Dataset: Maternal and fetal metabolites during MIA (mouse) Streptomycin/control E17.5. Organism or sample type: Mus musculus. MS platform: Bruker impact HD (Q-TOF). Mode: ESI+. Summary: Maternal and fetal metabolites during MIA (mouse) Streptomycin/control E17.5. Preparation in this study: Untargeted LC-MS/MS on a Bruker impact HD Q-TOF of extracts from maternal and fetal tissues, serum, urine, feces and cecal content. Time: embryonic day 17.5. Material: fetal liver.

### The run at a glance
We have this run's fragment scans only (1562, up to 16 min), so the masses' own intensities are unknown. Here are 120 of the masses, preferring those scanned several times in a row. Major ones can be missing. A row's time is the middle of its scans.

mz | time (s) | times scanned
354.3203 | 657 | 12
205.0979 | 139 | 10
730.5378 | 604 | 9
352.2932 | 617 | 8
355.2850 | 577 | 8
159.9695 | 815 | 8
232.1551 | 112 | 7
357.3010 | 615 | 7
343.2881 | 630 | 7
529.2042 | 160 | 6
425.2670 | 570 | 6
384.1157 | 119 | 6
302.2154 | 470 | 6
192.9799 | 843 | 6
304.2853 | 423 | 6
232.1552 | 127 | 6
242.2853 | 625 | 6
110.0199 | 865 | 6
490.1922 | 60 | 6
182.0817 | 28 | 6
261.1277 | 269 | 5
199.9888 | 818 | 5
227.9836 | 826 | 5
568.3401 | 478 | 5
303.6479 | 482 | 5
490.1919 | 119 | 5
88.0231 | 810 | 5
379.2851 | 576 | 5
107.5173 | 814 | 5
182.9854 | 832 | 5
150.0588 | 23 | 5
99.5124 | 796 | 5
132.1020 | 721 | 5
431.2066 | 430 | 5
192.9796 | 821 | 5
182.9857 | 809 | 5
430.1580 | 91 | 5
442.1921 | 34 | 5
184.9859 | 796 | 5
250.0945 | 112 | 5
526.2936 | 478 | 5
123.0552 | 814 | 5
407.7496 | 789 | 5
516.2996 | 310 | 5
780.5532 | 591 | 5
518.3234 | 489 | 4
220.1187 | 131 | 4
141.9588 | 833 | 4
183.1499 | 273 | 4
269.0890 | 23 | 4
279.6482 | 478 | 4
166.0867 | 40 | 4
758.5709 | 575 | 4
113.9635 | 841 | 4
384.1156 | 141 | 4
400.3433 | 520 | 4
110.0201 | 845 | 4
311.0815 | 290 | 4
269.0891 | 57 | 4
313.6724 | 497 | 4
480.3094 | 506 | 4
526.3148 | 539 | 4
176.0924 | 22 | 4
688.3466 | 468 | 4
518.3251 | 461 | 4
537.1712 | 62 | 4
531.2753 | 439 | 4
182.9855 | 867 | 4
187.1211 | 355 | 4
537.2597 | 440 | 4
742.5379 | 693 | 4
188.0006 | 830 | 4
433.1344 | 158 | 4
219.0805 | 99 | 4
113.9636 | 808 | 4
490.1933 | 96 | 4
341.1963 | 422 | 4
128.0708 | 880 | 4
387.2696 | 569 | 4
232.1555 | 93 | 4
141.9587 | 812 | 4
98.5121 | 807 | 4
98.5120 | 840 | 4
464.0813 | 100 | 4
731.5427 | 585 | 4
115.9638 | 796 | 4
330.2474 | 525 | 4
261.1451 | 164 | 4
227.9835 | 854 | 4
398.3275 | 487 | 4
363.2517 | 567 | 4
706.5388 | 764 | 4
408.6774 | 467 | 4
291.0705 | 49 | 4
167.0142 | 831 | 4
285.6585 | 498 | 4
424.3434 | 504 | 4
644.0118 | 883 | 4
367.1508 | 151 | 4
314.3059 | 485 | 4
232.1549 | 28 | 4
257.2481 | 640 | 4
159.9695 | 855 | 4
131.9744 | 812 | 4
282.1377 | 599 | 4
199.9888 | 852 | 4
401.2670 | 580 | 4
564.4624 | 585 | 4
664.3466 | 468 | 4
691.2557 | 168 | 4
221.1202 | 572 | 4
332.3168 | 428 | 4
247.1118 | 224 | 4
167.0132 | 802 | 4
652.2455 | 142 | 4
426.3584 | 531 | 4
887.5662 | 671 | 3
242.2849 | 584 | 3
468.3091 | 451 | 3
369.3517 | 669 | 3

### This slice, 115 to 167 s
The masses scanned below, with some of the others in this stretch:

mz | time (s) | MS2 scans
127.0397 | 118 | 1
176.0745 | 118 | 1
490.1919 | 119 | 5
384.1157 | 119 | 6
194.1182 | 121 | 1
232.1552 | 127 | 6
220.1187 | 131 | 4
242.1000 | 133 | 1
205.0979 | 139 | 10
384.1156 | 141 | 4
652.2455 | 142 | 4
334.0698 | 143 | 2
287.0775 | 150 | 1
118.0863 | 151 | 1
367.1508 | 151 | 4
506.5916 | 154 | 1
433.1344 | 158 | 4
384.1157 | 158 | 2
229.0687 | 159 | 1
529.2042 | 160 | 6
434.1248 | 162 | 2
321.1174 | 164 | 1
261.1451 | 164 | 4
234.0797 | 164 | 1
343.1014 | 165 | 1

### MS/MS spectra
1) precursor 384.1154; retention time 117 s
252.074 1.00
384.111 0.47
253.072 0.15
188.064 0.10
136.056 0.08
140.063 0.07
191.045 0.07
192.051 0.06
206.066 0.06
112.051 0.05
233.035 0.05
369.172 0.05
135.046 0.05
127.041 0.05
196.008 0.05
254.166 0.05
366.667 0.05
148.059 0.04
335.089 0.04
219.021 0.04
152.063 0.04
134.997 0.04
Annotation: Formula C14H17N5O8, ion [M+H]+. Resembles S-N6-succinyladenosine (O=C(O)CC(Nc1ncnc2c1ncn2C1OC(CO)C(O)C1O)C(=O)O) but not peak for peak; possibly an isomer. Compound class: Nucleosides, nucleotides, and analogues / Purine nucleosides.
Assigned peaks:
- 192.051 = C6H10NO6+
- 206.066 = C7H12NO6+
- 252.074 = C9H10N5O4+
- 384.111 = precursor

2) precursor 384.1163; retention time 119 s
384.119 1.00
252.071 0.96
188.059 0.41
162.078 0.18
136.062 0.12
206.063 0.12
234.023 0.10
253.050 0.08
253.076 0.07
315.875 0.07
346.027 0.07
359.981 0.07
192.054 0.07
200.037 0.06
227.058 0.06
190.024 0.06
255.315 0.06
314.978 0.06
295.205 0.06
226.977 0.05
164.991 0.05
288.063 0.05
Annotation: Formula C14H17N5O8, ion [M+H]+. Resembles S-N6-succinyladenosine (O=C(O)CC(Nc1ncnc2c1ncn2C1OC(CO)C(O)C1O)C(=O)O) but not peak for peak; possibly an isomer. Belongs to Purine nucleosides.
Assigned peaks:
- 136.062 = C5H6N5+
- 162.078 = C7H8N5+
- 188.059 = C10H8N2O2+•
- 384.119 = precursor

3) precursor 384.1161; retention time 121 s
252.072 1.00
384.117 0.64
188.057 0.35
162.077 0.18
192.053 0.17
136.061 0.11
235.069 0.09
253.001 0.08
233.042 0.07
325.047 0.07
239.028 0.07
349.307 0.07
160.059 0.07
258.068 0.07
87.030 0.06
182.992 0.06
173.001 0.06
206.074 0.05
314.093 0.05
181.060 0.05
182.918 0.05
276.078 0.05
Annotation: C14H17N5O8, [M+H]+: S-N6-succinyladenosine or an isomer (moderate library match). O=C(O)CC(Nc1ncnc2c1ncn2C1OC(CO)C(O)C1O)C(=O)O. Belongs to Purine nucleosides.
Assigned peaks:
- 162.077 = C6H12NO4+
- 188.057 = C8H6N5O+
- 192.053 = C7H6N5O2+
- 384.117 = precursor

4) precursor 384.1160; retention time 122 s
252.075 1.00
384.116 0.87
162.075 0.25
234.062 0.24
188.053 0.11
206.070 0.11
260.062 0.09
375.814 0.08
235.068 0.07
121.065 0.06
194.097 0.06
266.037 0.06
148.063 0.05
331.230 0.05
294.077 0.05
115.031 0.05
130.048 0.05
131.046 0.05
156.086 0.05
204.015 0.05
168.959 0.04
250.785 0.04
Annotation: [M+H]+ of C14H17N5O8. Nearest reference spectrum S-N6-succinyladenosine, O=C(O)CC(Nc1ncnc2c1ncn2C1OC(CO)C(O)C1O)C(=O)O; the fit is partial, so an isomer is as likely. Compound class: Nucleosides, nucleotides, and analogues > Purine nucleosides.
Assigned peaks:
- 206.070 = C10H10N2O3+•
- 252.075 = C11H12N2O5+•
- 384.116 = precursor

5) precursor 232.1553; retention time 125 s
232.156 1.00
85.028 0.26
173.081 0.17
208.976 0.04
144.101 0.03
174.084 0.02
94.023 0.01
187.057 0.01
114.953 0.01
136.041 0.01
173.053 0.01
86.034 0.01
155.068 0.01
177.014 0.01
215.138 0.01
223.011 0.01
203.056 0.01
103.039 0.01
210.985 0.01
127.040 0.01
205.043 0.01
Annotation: CAR 4:0, C11H21NO4, [M+H]+; acylcarnitine by its class-specific fragments.
Assigned peaks:
- 85.028 = C4H5O2+
- 173.081 = C8H13O4+
- 232.156 = precursor

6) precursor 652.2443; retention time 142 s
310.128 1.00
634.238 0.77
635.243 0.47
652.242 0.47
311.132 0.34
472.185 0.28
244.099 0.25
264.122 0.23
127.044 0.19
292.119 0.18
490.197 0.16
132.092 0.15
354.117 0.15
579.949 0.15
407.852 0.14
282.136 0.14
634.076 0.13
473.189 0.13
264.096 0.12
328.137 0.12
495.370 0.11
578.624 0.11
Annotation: Likely formula C27H41NO17 ([M+H]+, ion C27H42NO17+). A better scan would help confirm this. Confidence 0.88.
Assigned peaks:
- 292.119 = C15H18NO5+
- 310.128 = C15H20NO6+
- 634.238 = C27H40NO16+
- 635.243 = C27H41NO16+•
- 652.242 = precursor

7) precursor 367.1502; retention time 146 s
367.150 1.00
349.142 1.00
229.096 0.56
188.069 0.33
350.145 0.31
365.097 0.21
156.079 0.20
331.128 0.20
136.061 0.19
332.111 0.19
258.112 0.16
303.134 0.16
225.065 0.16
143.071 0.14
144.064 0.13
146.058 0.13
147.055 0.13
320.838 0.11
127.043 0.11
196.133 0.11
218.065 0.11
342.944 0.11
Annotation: [M+H]+ of C17H22N2O7; probably 1-beta-D-Glucopyranosyl-L-tryptophan, NC(Cc1cn(C2OC(CO)C(O)C(O)C2O)c2ccccc12)C(=O)O or a near isomer. A better scan would help confirm this. Confidence 0.79.
Assigned peaks:
- 127.043 = C9H5N+•
- 136.061 = C4H10NO4+
- 143.071 = C7H11O3+
- 225.065 = C10H11NO5+•
- 258.112 = C12H18O6+•
- 303.134 = C16H19N2O4+
- 331.128 = C17H19N2O5+
- 349.142 = C17H21N2O6+
- 367.150 = precursor

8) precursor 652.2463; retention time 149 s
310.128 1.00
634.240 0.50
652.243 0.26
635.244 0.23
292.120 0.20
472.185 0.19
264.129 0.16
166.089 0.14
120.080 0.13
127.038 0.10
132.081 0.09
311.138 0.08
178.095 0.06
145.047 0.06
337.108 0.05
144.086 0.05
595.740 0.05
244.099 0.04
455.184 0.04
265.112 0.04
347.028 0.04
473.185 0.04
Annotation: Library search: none. No formula scored well. Neutral losses: C6H12O6 to 472.185. Small ions: 132.081 C9H10N+.

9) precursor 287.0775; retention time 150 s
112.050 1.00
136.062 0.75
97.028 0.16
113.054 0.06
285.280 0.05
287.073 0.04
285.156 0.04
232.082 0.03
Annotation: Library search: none. No formula scored well. Small ions: 136.062 C5H6N5+, 112.050 C4H6N3O+.

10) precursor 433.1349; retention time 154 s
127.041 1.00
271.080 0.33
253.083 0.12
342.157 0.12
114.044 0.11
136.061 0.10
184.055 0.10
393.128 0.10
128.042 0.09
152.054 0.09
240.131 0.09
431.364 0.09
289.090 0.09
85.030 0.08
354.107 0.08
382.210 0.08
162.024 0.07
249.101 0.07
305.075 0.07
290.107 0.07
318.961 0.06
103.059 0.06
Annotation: Likely formula C18H24O12 ([M+H]+, ion C18H25O12+). Much of the strong signal is not assigned to this ion.

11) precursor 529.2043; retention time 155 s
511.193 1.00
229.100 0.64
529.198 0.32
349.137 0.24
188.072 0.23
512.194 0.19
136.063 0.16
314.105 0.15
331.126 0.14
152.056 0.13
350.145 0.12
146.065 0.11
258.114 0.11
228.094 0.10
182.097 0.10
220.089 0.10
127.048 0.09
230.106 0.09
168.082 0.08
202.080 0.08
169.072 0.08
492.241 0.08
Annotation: Likely formula C23H32N2O12 ([M+H]+, ion C23H33N2O12+). A better scan would help confirm this. Confidence 0.92.
Assigned peaks:
- 136.063 = C7H8N2O+•
- 152.056 = C4H10NO5+
- 168.082 = C12H10N+
- 182.097 = C13H12N+
- 228.094 = C18H12+•
- 258.114 = C15H16NO3+
- 331.126 = C14H21NO8+•
- 349.137 = C14H23NO9+•
- 350.145 = C14H24NO9+
- 511.193 = C23H31N2O11+
- 529.198 = precursor
Ranked candidates for C23H32N2O12 [M+H]+:
- NC(Cc1c[nH]c2ccccc12)C(=O)OC1C(OC2(CO)OC(CO)C(O)C2O)OC(CO)C(O)C1O: 0.11
- none of these: 0.89

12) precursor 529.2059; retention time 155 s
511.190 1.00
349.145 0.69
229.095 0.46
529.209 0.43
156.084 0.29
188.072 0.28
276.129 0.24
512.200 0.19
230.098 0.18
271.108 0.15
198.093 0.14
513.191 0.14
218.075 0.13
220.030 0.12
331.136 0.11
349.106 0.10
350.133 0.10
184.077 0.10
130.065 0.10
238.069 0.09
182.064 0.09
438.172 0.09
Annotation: Likely formula C23H32N2O12 ([M+H]+, ion C23H33N2O12+). A better scan would help confirm this. Confidence 0.92.
Assigned peaks:
- 130.065 = C9H8N+
- 188.072 = C11H10NO2+
- 229.095 = C10H15NO5+•
- 271.108 = C15H15N2O3+
- 331.136 = C10H23N2O10+
- 349.106 = C21H17O5+
- 350.133 = C13H22N2O9+•
- 512.200 = C23H32N2O11+•
- 529.209 = precursor
Ranked candidates for C23H32N2O12 [M+H]+:
- NC(Cc1c[nH]c2ccccc12)C(=O)OC1C(OC2(CO)OC(CO)C(O)C2O)OC(CO)C(O)C1O: 0.11
- none of these: 0.89

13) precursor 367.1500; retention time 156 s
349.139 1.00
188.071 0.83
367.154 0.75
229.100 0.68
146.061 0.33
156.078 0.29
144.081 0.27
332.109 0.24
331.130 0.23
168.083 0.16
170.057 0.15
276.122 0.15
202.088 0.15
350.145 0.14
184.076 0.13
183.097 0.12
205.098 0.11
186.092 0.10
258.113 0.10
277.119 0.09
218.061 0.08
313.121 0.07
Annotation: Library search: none. No formula scored well. Neutral losses: H2O to 349.139, 2 H2O to 331.130, C6H10O5 to 205.098. Small ions: 144.081 C10H10N+.

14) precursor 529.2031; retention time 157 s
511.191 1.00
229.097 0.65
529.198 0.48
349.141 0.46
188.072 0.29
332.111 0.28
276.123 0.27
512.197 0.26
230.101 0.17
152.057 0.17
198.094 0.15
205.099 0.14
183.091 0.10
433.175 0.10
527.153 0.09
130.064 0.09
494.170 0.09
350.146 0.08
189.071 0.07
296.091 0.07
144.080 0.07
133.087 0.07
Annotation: Likely formula C23H32N2O12 ([M+H]+, ion C23H33N2O12+). Confidence 0.94.
Assigned peaks:
- 133.087 = C6H13O3+
- 229.097 = C13H13N2O2+
- 276.123 = C15H18NO4+
- 332.111 = C14H20O9+•
- 349.141 = C17H21N2O6+
- 511.191 = C23H31N2O11+
- 529.198 = precursor
Ranked candidates for C23H32N2O12 [M+H]+:
- NC(Cc1c[nH]c2ccccc12)C(=O)OC1C(OC2(CO)OC(CO)C(O)C2O)OC(CO)C(O)C1O: 0.12
- none of these: 0.88

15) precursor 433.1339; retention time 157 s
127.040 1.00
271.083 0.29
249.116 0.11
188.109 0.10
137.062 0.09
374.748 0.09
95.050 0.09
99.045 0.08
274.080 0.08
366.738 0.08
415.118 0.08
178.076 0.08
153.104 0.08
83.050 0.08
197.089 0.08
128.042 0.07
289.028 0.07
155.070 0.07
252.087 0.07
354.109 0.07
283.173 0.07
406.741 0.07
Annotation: Likely formula C18H24O12 ([M+H]+, ion C18H25O12+). A better scan would help confirm this. Confidence 0.76.
Assigned peaks:
- 83.050 = C5H7O+
- 95.050 = C6H7O+
- 99.045 = C5H7O2+
- 127.040 = C6H7O3+
- 155.070 = C8H11O3+

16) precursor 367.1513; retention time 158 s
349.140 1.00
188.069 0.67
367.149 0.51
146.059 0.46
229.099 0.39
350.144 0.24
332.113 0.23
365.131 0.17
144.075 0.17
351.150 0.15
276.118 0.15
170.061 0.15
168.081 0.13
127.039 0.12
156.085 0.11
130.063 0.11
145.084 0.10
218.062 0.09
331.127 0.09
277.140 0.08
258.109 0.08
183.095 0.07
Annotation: Ion formula C17H23N2O7+; adduct and structure open. A better scan would help confirm this.

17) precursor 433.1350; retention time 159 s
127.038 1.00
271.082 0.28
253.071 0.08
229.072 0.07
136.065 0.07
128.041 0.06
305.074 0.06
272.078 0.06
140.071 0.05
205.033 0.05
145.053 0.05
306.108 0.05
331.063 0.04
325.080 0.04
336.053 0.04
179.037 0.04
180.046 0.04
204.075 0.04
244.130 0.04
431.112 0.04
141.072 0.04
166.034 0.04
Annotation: Likely formula C18H24O12 ([M+H]+, ion C18H25O12+).

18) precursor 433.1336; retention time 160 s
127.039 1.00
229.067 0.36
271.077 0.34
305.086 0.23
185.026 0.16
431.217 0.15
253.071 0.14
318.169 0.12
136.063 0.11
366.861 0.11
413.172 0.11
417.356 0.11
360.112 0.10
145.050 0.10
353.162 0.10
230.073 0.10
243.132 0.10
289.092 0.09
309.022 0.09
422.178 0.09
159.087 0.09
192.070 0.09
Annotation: Ion formula C18H25O12+; adduct and structure open. A better scan would help confirm this.

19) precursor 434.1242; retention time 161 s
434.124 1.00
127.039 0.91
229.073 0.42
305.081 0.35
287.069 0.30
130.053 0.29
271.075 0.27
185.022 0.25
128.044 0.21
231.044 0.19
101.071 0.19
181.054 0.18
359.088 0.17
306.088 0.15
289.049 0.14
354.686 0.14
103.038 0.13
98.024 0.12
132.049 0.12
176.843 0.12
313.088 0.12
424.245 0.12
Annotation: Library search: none. No formula scored well. Neutral losses: C5H7NO3 to 305.081, C8H13NO5 to 231.044. Small ions: 101.071 C4H9N2O+, 98.024 C4H4NO2+.

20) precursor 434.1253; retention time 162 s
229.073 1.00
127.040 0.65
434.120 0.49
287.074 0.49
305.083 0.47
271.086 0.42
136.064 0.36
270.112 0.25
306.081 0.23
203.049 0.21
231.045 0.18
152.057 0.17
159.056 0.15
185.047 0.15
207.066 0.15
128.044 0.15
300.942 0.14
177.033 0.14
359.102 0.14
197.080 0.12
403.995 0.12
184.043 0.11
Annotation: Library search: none. No formula scored well. Neutral losses: C5H7NO3 to 305.083, C8H13NO5 to 231.045. Small ions: 127.040 C6H7O3+.

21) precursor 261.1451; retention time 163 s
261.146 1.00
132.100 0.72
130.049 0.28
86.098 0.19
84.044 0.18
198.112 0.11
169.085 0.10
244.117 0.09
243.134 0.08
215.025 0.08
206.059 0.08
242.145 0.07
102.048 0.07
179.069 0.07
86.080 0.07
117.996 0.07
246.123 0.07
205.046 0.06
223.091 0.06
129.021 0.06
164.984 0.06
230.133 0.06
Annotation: Ion formula C11H21N2O5+; adduct and structure open.

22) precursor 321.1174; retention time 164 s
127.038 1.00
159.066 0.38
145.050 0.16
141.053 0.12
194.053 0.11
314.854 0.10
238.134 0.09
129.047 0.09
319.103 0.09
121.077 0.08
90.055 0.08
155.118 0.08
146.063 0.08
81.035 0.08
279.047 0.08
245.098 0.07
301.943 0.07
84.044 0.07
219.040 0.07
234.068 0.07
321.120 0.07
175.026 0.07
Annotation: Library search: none. No formula scored well. Neutral losses: C6H12O6 to 141.053. Small ions: 121.077 C7H9N2+, 90.055 C3H8NO2+.

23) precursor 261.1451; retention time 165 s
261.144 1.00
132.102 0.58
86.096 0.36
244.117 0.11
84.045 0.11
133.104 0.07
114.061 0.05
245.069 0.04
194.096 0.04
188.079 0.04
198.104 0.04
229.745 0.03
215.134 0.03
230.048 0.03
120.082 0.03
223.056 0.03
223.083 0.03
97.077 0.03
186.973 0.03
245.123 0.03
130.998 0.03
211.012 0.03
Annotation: [M+H]+ of C11H20N2O5; probably gamma-Glutamylleucine, CC(C)CC(NC(=O)CCC(N)C(=O)O)C(=O)O or a near isomer. Confidence 0.72. Class: Carboxylic acids and derivatives.
Assigned peaks:
- 84.045 = C4H6NO+
- 86.096 = C5H12N+
- 120.082 = C8H10N+
- 130.998 = C4H3O5+
- 132.102 = C6H14NO2+
- 244.117 = C11H18NO5+
- 261.144 = precursor
Ranked candidates for C11H20N2O5 [M+H]+:
- gamma-Glutamylleucine, CC(C)CC(NC(=O)CCC(N)C(=O)O)C(=O)O: 0.45
- gamma-Glu-Ile, CCC(C)C(NC(=O)CCC(N)C(=O)O)C(=O)O: 0.17
- 2-[[(4S)-4-amino-4-carboxybutanoyl]amino]hexanoic acid, CCCCC(NC(=O)CCC(N)C(=O)O)C(=O)O: 0.04
- none of these: 0.34

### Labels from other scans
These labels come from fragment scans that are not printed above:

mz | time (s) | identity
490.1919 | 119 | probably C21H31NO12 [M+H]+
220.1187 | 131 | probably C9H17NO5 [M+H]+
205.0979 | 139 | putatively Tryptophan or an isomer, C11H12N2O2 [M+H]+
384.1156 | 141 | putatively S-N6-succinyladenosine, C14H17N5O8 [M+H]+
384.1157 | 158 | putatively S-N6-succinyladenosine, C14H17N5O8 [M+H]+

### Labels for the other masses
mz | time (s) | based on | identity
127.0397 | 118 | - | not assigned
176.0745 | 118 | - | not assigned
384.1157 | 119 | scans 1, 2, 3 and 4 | tentatively S-N6-succinyladenosine or an isomer, C14H17N5O8 [M+H]+
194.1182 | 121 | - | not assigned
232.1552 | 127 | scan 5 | CAR 4:0, C11H21NO4 [M+H]+
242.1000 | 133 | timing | probably [M+Na]+ of the molecule that gives 220.1187 (C9H17NO5)
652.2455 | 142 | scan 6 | probably C27H41NO17 [M+H]+
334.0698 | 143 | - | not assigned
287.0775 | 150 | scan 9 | not assigned
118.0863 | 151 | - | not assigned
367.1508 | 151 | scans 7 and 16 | likely 1-beta-D-Glucopyranosyl-L-tryptophan or an isomer, C17H22N2O7 [M+H]+
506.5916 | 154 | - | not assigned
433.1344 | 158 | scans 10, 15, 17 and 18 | probably C18H24O12 [M+H]+ (the spectrum may be mixed)
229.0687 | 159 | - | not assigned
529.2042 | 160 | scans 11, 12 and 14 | probably C23H32N2O12 [M+H]+
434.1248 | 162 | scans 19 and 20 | not assigned
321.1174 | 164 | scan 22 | not assigned
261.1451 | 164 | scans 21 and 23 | likely gamma-Glutamylleucine or an isomer, C11H20N2O5 [M+H]+
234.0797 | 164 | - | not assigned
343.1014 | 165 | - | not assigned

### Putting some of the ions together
- At 131 s, 2 masses probably come from one molecule, C9H17NO5: 220.1187 [M+H]+ and 242.1000 [M+Na]+.